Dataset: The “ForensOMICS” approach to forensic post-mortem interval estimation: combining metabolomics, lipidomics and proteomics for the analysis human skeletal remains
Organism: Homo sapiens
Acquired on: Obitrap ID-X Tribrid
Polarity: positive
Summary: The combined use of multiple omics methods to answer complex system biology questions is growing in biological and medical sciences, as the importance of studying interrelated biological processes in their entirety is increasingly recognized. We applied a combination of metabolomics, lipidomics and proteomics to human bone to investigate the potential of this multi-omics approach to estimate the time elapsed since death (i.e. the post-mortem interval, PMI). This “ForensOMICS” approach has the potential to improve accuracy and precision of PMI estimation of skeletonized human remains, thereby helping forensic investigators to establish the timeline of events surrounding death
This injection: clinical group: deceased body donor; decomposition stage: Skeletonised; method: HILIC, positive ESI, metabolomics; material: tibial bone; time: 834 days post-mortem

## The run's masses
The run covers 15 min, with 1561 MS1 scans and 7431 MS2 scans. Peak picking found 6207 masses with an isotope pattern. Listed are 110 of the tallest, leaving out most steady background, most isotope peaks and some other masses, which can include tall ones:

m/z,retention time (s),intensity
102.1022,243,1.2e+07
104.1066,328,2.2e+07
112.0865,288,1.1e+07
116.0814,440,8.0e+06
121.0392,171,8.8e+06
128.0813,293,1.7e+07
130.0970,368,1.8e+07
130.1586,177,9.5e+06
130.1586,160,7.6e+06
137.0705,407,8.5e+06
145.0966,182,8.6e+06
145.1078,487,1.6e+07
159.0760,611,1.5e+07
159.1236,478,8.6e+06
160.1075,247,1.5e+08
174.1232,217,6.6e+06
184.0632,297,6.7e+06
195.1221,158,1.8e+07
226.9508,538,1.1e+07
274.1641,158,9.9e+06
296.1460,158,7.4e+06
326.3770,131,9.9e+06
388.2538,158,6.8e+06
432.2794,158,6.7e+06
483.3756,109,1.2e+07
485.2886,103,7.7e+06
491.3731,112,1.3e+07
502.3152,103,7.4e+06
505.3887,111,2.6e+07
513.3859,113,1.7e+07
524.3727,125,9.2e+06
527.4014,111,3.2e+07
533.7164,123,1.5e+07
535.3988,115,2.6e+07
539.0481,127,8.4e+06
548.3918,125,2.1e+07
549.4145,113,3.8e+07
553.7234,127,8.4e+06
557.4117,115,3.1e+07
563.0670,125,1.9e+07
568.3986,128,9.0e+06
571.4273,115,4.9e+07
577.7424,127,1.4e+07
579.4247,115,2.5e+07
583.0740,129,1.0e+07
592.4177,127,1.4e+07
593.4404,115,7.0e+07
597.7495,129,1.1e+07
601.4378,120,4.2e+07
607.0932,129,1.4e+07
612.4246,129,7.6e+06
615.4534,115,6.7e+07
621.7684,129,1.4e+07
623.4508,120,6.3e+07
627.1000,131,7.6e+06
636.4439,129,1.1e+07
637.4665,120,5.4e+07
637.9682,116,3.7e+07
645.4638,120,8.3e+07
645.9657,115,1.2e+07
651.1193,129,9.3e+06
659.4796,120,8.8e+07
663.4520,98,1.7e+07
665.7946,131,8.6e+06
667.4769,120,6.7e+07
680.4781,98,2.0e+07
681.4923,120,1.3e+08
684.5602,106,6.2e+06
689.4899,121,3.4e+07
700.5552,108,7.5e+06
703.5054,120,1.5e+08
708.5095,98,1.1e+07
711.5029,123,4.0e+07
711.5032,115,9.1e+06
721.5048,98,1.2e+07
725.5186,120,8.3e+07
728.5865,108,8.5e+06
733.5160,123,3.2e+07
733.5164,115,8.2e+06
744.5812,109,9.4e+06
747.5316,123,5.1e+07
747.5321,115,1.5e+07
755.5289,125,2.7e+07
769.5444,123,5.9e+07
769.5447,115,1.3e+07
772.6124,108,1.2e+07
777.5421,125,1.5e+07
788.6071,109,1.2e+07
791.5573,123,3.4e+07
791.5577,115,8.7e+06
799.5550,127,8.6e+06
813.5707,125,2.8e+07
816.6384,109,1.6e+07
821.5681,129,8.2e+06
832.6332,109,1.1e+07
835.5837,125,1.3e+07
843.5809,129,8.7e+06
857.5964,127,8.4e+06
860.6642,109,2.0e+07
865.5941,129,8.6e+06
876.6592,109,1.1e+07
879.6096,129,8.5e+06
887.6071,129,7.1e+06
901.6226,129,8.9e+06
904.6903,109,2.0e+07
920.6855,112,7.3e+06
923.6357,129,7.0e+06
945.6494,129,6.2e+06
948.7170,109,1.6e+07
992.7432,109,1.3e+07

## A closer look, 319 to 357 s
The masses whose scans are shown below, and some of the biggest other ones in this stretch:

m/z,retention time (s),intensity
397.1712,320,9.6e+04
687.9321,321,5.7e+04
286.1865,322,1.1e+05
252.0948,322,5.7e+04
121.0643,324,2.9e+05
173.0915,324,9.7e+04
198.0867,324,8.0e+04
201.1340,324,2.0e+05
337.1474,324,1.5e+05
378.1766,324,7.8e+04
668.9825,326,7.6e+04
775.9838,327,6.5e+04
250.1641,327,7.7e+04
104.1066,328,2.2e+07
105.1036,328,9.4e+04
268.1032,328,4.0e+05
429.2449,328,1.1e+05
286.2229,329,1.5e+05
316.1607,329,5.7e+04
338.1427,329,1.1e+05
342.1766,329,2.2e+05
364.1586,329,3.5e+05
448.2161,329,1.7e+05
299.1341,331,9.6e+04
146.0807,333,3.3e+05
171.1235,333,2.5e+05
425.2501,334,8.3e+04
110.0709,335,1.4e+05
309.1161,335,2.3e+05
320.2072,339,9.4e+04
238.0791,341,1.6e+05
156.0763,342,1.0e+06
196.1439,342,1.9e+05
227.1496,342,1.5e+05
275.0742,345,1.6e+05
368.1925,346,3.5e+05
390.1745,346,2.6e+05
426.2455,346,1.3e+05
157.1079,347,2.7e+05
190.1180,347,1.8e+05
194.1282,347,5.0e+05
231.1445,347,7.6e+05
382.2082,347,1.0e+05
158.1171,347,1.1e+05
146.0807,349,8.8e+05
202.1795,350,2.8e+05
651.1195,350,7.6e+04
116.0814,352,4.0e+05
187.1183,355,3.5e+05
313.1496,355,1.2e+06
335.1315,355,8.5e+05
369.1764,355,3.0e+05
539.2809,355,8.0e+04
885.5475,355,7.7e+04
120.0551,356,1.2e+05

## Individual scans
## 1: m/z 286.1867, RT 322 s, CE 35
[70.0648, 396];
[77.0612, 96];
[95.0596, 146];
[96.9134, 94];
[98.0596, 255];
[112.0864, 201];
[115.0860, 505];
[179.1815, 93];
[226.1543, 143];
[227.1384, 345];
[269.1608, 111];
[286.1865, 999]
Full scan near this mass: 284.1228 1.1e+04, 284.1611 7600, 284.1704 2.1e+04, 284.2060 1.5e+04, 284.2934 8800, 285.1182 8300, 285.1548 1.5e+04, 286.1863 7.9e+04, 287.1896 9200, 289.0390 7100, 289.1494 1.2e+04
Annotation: Best ion formula, uncertain: C12H24N5O3+. This scan alone may not settle the call. (p = 0.79).
Assigned peaks: m/z 70.0648 C4H8N+ | m/z 95.0596 C5H7N2+ loss of C7H17N3O3 | m/z 98.0596 C5H8NO+ loss of C7H16N4O2 | m/z 112.0864 C5H10N3+ loss of C7H14N2O3 | m/z 115.0860 C5H11N2O+ loss of C7H13N3O2 | m/z 226.1543 C11H20N3O2+ loss of CH4N2O | m/z 227.1384 C11H19N2O3+ loss of CH5N3 | m/z 286.1865 precursor

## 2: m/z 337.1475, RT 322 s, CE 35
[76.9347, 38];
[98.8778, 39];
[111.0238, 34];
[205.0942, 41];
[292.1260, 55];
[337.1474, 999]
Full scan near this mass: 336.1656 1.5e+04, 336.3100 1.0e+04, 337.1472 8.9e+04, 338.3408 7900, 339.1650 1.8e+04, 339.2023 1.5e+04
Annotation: The ion is C13H22N4NaO5+. This ion alone may not settle the call.

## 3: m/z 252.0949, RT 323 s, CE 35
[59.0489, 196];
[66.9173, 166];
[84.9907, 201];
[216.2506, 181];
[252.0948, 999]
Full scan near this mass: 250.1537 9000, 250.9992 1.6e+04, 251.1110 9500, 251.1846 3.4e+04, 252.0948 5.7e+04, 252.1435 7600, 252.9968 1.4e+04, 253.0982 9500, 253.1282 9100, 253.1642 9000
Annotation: Best ion formula, uncertain: C9H15N3NaO4+. This ion alone may not settle the call. (p = 0.86).
Assigned peaks: m/z 59.0489 C3H7O+ loss of C6H8N3NaO3 | m/z 84.9907 C3HO3+ loss of C6H14N3NaO | m/z 252.0948 precursor

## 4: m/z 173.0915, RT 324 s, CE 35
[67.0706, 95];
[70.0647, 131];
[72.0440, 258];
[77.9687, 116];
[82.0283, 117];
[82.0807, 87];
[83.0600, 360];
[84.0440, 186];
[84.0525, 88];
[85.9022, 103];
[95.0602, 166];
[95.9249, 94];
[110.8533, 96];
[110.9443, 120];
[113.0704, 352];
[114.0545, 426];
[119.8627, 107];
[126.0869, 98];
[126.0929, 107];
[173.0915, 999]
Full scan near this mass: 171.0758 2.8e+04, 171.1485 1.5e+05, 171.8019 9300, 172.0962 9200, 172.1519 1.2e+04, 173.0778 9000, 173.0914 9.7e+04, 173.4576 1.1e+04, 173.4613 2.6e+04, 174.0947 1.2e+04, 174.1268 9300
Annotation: C7H13N2O3+; most likely C7H12N2O3 as [M+H]+. No structure assigned. (p = 0.80).
Candidates for C7H12N2O3 [M+H]+, with the chance of each: 0.12 COC(=O)C1N=C(C)NCC1O (in silico) | 0.88 none of these
Assigned peaks: m/z 70.0647 C4H8N+ loss of C3H5NO3 | m/z 72.0440 C3H6NO+ loss of C4H7NO2 | m/z 82.0283 C4H4NO+ loss of C3H9NO2 | m/z 83.0600 C4H7N2+ loss of C3H6O3 | m/z 84.0440 C4H6NO+ loss of C3H7NO2 | m/z 95.0602 C5H7N2+ loss of C2H6O3 | m/z 113.0704 C5H9N2O+ loss of C2H4O2 | m/z 114.0545 C5H8NO2+ loss of C2H5NO | m/z 173.0915 precursor

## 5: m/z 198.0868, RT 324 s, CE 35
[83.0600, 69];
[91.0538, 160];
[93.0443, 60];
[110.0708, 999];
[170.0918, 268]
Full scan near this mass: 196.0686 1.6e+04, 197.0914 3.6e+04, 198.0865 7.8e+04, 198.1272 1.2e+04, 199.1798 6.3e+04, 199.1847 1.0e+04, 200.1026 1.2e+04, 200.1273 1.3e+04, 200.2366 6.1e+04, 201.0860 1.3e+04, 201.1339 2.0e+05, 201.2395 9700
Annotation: Tentatively N-Acetylhistidine, CC(=O)NC(Cc1cnc[nH]1)C(=O)O (C8H11N3O3, [M+H]+). (p = 0.50). Likely class: Carboxylic acids and derivatives.
Candidates for C8H11N3O3 [M+H]+, with the chance of each: 0.50 N-Acetylhistidine, CC(=O)NC(Cc1cnc[nH]1)C(=O)O | 0.27 methyl (2S)-2-formamido-3-(1H-imidazol-5-yl)propanoate, COC(=O)C(Cc1cnc[nH]1)NC=O | 0.23 none of these
Assigned peaks: m/z 83.0600 C4H7N2+ loss of C4H5NO3 | m/z 91.0538 C7H7+ loss of CH5N3O3 | m/z 93.0443 C5H5N2+ loss of C3H7NO3 | m/z 110.0708 C5H8N3+ loss of C3H4O3 | m/z 170.0918 C7H12N3O2+ loss of CO

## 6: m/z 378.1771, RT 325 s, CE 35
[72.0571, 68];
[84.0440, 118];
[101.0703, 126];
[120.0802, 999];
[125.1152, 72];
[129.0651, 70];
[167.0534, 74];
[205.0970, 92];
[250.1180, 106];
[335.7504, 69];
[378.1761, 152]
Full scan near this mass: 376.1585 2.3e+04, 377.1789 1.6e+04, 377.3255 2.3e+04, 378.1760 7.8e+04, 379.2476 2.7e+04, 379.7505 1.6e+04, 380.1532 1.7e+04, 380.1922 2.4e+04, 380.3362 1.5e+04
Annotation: Unassigned.

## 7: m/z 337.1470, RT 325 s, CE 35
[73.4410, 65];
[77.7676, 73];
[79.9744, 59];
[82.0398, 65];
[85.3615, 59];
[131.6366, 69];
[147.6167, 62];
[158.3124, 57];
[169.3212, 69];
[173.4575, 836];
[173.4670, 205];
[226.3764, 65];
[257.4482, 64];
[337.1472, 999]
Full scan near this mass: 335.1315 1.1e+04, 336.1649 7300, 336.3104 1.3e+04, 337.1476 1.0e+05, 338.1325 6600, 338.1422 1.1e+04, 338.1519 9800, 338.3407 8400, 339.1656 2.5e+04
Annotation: The ion is C13H22N4NaO5+. This ion alone may not settle the call. Much of the strong signal is not assigned to this ion.

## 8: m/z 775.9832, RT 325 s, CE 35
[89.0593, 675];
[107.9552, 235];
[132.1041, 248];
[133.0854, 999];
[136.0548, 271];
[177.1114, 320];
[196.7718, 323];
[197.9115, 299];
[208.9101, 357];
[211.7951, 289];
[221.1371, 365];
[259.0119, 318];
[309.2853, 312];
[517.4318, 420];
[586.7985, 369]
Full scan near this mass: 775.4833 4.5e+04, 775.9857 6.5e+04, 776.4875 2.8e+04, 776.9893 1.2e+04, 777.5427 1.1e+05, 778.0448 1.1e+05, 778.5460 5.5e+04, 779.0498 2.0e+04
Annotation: No confident match or formula. The spectrum may be mixed.

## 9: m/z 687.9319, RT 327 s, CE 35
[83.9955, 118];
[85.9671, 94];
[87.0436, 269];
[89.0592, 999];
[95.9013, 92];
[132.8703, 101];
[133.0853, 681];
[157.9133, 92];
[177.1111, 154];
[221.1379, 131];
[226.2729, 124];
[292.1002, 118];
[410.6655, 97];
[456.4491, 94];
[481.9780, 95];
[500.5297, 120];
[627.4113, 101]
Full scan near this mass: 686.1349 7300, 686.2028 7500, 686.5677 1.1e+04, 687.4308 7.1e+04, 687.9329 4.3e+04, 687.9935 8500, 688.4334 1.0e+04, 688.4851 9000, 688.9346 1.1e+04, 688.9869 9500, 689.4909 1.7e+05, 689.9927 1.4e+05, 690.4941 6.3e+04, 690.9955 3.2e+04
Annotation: No confident match or formula. The spectrum may be mixed.

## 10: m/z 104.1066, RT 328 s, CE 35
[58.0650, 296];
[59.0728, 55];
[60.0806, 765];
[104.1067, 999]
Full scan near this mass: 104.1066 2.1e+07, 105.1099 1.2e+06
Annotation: [M]+ of C5H14NO; a weak lead is Choline, C[N+](C)(C)CCO or something close to it. (p = 0.62). Likely class: Organonitrogen compounds.
Candidates for C5H14NO [M]+, with the chance of each: 0.47 Choline, C[N+](C)(C)CCO | 0.53 none of these
Assigned peaks: m/z 58.0650 C3H8N+ loss of C2H6O | m/z 60.0806 C3H10N+ loss of C2H4O | m/z 104.1067 precursor

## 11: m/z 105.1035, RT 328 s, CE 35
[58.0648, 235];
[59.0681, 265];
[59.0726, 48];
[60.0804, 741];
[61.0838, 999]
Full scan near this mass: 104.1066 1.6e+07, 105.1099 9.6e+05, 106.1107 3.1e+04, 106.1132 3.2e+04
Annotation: No confident match or formula. The spectrum may be mixed.

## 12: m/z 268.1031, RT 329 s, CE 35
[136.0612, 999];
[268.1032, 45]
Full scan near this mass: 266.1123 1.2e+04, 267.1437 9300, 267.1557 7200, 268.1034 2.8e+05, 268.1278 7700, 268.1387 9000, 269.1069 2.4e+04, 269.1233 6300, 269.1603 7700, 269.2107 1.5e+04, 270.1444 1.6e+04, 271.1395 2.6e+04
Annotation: The ion is C10H14N5O4+. (p = 0.94).
Candidates for C10H13N5O4 [M+H]+, with the chance of each: 0.26 Adenosine, Nc1ncnc2c1ncn2C1OC(CO)C(O)C1O | 0.07 2-(hydroxymethyl)-5-(2-imino-1H-purin-9-yl)oxolane-3,4-diol, N=c1nc2c(c[nH]1)ncn2C1OC(CO)C(O)C1O | 0.05 2-(6-aminopurin-9-yl)-5-methoxyoxolane-3,4-diol, COC1OC(n2cnc3c(N)ncnc32)C(O)C1O | 0.62 none of these
Assigned peaks: m/z 136.0612 C5H6N5+ loss of C5H8O4 | m/z 268.1032 precursor

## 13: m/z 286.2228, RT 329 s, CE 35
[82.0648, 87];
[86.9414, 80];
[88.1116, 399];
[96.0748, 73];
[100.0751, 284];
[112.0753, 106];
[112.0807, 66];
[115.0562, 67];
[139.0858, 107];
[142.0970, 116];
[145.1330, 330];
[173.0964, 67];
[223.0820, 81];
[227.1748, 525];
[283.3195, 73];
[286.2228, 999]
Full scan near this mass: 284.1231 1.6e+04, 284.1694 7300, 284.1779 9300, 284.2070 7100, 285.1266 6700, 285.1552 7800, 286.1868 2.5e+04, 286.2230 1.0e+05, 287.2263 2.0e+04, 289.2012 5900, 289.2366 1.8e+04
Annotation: Not annotated.

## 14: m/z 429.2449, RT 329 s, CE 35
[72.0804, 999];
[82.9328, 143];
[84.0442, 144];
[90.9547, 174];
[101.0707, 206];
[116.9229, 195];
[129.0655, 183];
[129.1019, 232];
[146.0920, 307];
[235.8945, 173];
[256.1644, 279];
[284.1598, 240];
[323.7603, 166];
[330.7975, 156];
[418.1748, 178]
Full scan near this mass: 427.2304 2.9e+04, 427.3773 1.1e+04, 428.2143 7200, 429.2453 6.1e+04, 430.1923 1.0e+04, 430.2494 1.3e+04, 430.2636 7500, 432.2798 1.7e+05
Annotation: Not annotated.

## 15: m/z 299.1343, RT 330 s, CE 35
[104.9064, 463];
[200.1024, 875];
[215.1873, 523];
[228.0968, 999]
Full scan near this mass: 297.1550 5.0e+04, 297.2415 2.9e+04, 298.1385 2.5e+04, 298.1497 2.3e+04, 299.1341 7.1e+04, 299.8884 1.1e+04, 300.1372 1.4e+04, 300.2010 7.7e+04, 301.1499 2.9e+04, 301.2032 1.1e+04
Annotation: Best ion formula, uncertain: C12H19N4O5+. This scan alone may not settle the call. (p = 0.87).
Candidates for C12H18N4O5 [M+H]+, with the chance of each: 0.10 CC1NC(=O)CNC(=O)CNC(=O)C2CC(O)CN2C1=O (in silico) | 0.90 none of these
Assigned peaks: m/z 200.1024 C8H14N3O3+ loss of C4H5NO2 | m/z 228.0968 C9H14N3O4+ loss of C3H5NO

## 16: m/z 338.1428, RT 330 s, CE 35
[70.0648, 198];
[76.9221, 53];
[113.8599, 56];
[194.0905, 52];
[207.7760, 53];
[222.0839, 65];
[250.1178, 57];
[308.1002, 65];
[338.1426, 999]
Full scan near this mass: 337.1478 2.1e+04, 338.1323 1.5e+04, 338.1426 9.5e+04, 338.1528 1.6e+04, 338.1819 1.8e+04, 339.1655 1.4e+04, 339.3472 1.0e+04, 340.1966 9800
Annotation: The ion is C12H21N5NaO5+. This ion alone may not settle the call. (p = 0.91).
Assigned peaks: m/z 70.0648 C4H8N+ | m/z 222.0839 C8H13N3NaO3+ loss of C4H8N2O2 | m/z 250.1178 C12H16N3O3+ | m/z 338.1426 precursor

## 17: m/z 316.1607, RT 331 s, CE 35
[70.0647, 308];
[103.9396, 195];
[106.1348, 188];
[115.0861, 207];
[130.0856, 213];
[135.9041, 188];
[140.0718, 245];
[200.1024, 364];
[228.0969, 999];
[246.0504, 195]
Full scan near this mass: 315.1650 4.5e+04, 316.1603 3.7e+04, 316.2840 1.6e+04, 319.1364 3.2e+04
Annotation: The ion is C12H22N5O5+. This scan alone may not settle the call. (p = 0.91).
Assigned peaks: m/z 70.0647 C4H8N+ | m/z 115.0861 C5H11N2O+ | m/z 130.0856 C6H12NO2+ loss of C6H10N4O3 | m/z 200.1024 C8H14N3O3+ loss of C4H8N2O2 | m/z 228.0969 C9H14N3O4+ loss of C3H8N2O

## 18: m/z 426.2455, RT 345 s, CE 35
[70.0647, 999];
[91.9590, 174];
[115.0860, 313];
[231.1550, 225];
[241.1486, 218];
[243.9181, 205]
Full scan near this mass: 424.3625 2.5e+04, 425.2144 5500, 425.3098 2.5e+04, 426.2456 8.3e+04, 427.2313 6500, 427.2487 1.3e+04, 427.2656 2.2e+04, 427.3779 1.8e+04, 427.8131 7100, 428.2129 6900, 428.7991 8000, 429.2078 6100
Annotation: No confident match or formula.

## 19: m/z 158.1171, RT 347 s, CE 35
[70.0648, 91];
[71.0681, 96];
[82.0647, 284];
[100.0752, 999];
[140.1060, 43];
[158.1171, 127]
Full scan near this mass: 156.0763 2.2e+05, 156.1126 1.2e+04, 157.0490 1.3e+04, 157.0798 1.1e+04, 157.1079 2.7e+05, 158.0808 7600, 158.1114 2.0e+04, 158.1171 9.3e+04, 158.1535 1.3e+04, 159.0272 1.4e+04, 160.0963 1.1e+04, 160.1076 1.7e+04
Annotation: C8H16NO2+; most likely C8H15NO2 as [M+H]+. No structure assigned. (p = 0.99).
Assigned peaks: m/z 70.0648 C4H8N+ loss of C4H8O2 | m/z 82.0647 C5H8N+ loss of C3H8O2 | m/z 100.0752 C5H10NO+ loss of C3H6O | m/z 140.1060 C8H14NO+ loss of H2O | m/z 158.1171 precursor

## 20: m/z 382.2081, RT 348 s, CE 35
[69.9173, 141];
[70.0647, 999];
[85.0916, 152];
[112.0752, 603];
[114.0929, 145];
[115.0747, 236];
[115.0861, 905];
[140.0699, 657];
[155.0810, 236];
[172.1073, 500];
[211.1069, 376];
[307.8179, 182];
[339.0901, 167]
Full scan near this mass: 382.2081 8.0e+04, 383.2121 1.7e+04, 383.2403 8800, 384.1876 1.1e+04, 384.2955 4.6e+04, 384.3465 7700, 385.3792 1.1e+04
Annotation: C17H28N5O5+; most likely C17H27N5O5 as [M+H]+. No structure assigned. (p = 0.94).
Candidates for C17H27N5O5 [M+H]+, with the chance of each: 0.19 CC(=O)N1CCCC1C(=O)NC(C)C(=O)NCC(=O)N1CCCC1C(N)=O (in silico) | 0.81 none of these
Assigned peaks: m/z 70.0647 C4H8N+ | m/z 112.0752 C6H10NO+ | m/z 115.0747 C6H11O2+ | m/z 115.0861 C5H11N2O+ | m/z 140.0699 C7H10NO2+ | m/z 155.0810 C7H11N2O2+ | m/z 172.1073 C7H14N3O2+ | m/z 211.1069 C10H15N2O3+ loss of C7H13N3O2

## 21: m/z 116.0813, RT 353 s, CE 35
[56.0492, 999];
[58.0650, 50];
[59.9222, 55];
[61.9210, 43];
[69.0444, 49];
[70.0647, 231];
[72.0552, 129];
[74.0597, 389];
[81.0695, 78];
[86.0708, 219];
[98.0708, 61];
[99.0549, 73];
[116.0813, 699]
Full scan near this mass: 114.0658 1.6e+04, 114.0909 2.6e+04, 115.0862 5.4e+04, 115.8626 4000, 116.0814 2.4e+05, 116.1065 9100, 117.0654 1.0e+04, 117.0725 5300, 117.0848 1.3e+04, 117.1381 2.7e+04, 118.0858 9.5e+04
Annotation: C4H10N3O+; most likely C4H9N3O as [M+H]+. No structure assigned. (p = 0.91).
Assigned peaks: m/z 56.0492 C3H6N+ loss of CH4N2O | m/z 58.0650 C3H8N+ loss of CH2N2O | m/z 69.0444 C3H5N2+ loss of CH5NO | m/z 74.0597 C3H8NO+ loss of CH2N2 | m/z 86.0708 C3H8N3+ loss of CH2O | m/z 98.0708 C4H8N3+ loss of H2O | m/z 99.0549 C4H7N2O+ loss of NH3 | m/z 116.0813 precursor

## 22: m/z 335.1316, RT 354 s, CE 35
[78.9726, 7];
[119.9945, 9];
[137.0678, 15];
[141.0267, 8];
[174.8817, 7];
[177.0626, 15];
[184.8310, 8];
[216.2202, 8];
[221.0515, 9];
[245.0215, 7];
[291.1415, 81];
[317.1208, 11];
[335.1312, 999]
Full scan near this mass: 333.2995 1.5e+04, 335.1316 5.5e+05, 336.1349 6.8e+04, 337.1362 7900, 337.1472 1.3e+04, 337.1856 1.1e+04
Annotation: C13H20N4NaO5+; most likely C13H20N4O5 as [M+Na]+. No structure assigned. (p = 0.93).
Assigned peaks: m/z 137.0678 C5H10N2NaO+ loss of C8H10N2O4 | m/z 141.0267 C3H6N2NaO3+ loss of C10H14N2O2 | m/z 177.0626 C7H10N2NaO2+ loss of C6H10N2O3 | m/z 221.0515 C8H10N2NaO4+ loss of C5H10N2O | m/z 291.1415 C12H20N4NaO3+ loss of CO2 | m/z 317.1208 C13H18N4NaO4+ loss of H2O | m/z 335.1312 precursor

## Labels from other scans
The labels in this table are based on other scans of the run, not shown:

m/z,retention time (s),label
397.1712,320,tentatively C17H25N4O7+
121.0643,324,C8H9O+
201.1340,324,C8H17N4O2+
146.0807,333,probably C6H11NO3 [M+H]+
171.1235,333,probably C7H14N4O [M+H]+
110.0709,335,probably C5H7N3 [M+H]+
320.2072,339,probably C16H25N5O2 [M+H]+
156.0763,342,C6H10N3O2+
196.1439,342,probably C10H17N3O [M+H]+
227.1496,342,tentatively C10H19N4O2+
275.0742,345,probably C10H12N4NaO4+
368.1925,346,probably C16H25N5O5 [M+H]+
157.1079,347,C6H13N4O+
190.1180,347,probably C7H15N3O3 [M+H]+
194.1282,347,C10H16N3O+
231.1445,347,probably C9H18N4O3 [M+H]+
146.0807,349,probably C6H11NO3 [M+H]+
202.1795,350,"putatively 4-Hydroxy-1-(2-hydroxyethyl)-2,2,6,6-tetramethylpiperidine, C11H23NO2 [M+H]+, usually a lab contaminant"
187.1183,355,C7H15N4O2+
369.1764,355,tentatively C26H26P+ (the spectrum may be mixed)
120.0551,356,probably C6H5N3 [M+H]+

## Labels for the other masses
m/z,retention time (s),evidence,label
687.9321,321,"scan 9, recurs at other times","unlabelled (perhaps background, or a peak's tail)"
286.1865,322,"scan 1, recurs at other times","tentatively C12H24N5O3+ (perhaps background, or a peak's tail)"
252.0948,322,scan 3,tentatively C9H15N3NaO4+
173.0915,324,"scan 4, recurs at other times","probably C7H12N2O3 [M+H]+ (perhaps background, or a peak's tail)"
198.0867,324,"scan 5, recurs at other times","tentatively N-Acetylhistidine, C8H11N3O3 [M+H]+ (perhaps background, or a peak's tail)"
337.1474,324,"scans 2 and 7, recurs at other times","probably C13H22N4NaO5+ (perhaps background, or a peak's tail)"
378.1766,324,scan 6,unlabelled
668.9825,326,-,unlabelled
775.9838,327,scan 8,unlabelled
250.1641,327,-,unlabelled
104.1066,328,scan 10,"tentatively Choline or an isomer, C5H14NO [M]+"
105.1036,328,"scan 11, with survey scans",probably an isotope peak of 104.1066
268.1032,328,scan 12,C10H14N5O4+
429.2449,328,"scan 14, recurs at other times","unlabelled (perhaps background, or a peak's tail)"
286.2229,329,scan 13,unlabelled
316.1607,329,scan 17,probably C12H22N5O5+
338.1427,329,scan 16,probably C12H21N5NaO5+
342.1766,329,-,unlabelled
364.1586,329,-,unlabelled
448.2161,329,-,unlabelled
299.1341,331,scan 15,tentatively C12H19N4O5+
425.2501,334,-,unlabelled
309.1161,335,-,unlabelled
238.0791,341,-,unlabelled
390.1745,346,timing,probably [M+Na]+ of the molecule that gives 368.1925 (C16H25N5O5)
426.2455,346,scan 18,unlabelled
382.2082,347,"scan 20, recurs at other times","probably C17H27N5O5 [M+H]+ (perhaps background, or a peak's tail)"
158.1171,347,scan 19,probably C8H15NO2 [M+H]+
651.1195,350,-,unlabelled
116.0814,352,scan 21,probably C4H9N3O [M+H]+
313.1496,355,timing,probably [M+H]+ of the molecule that gives 335.1315 (C13H20N4O5)
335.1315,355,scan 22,probably C13H20N4O5 [M+Na]+
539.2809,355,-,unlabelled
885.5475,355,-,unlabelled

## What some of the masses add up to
- At 346 s, 2 masses probably come from one molecule, C16H25N5O5: 368.1925 [M+H]+ and 390.1745 [M+Na]+.
- At 355 s, 2 masses probably come from one molecule, C13H20N4O5: 335.1315 [M+Na]+ and 313.1496 [M+H]+.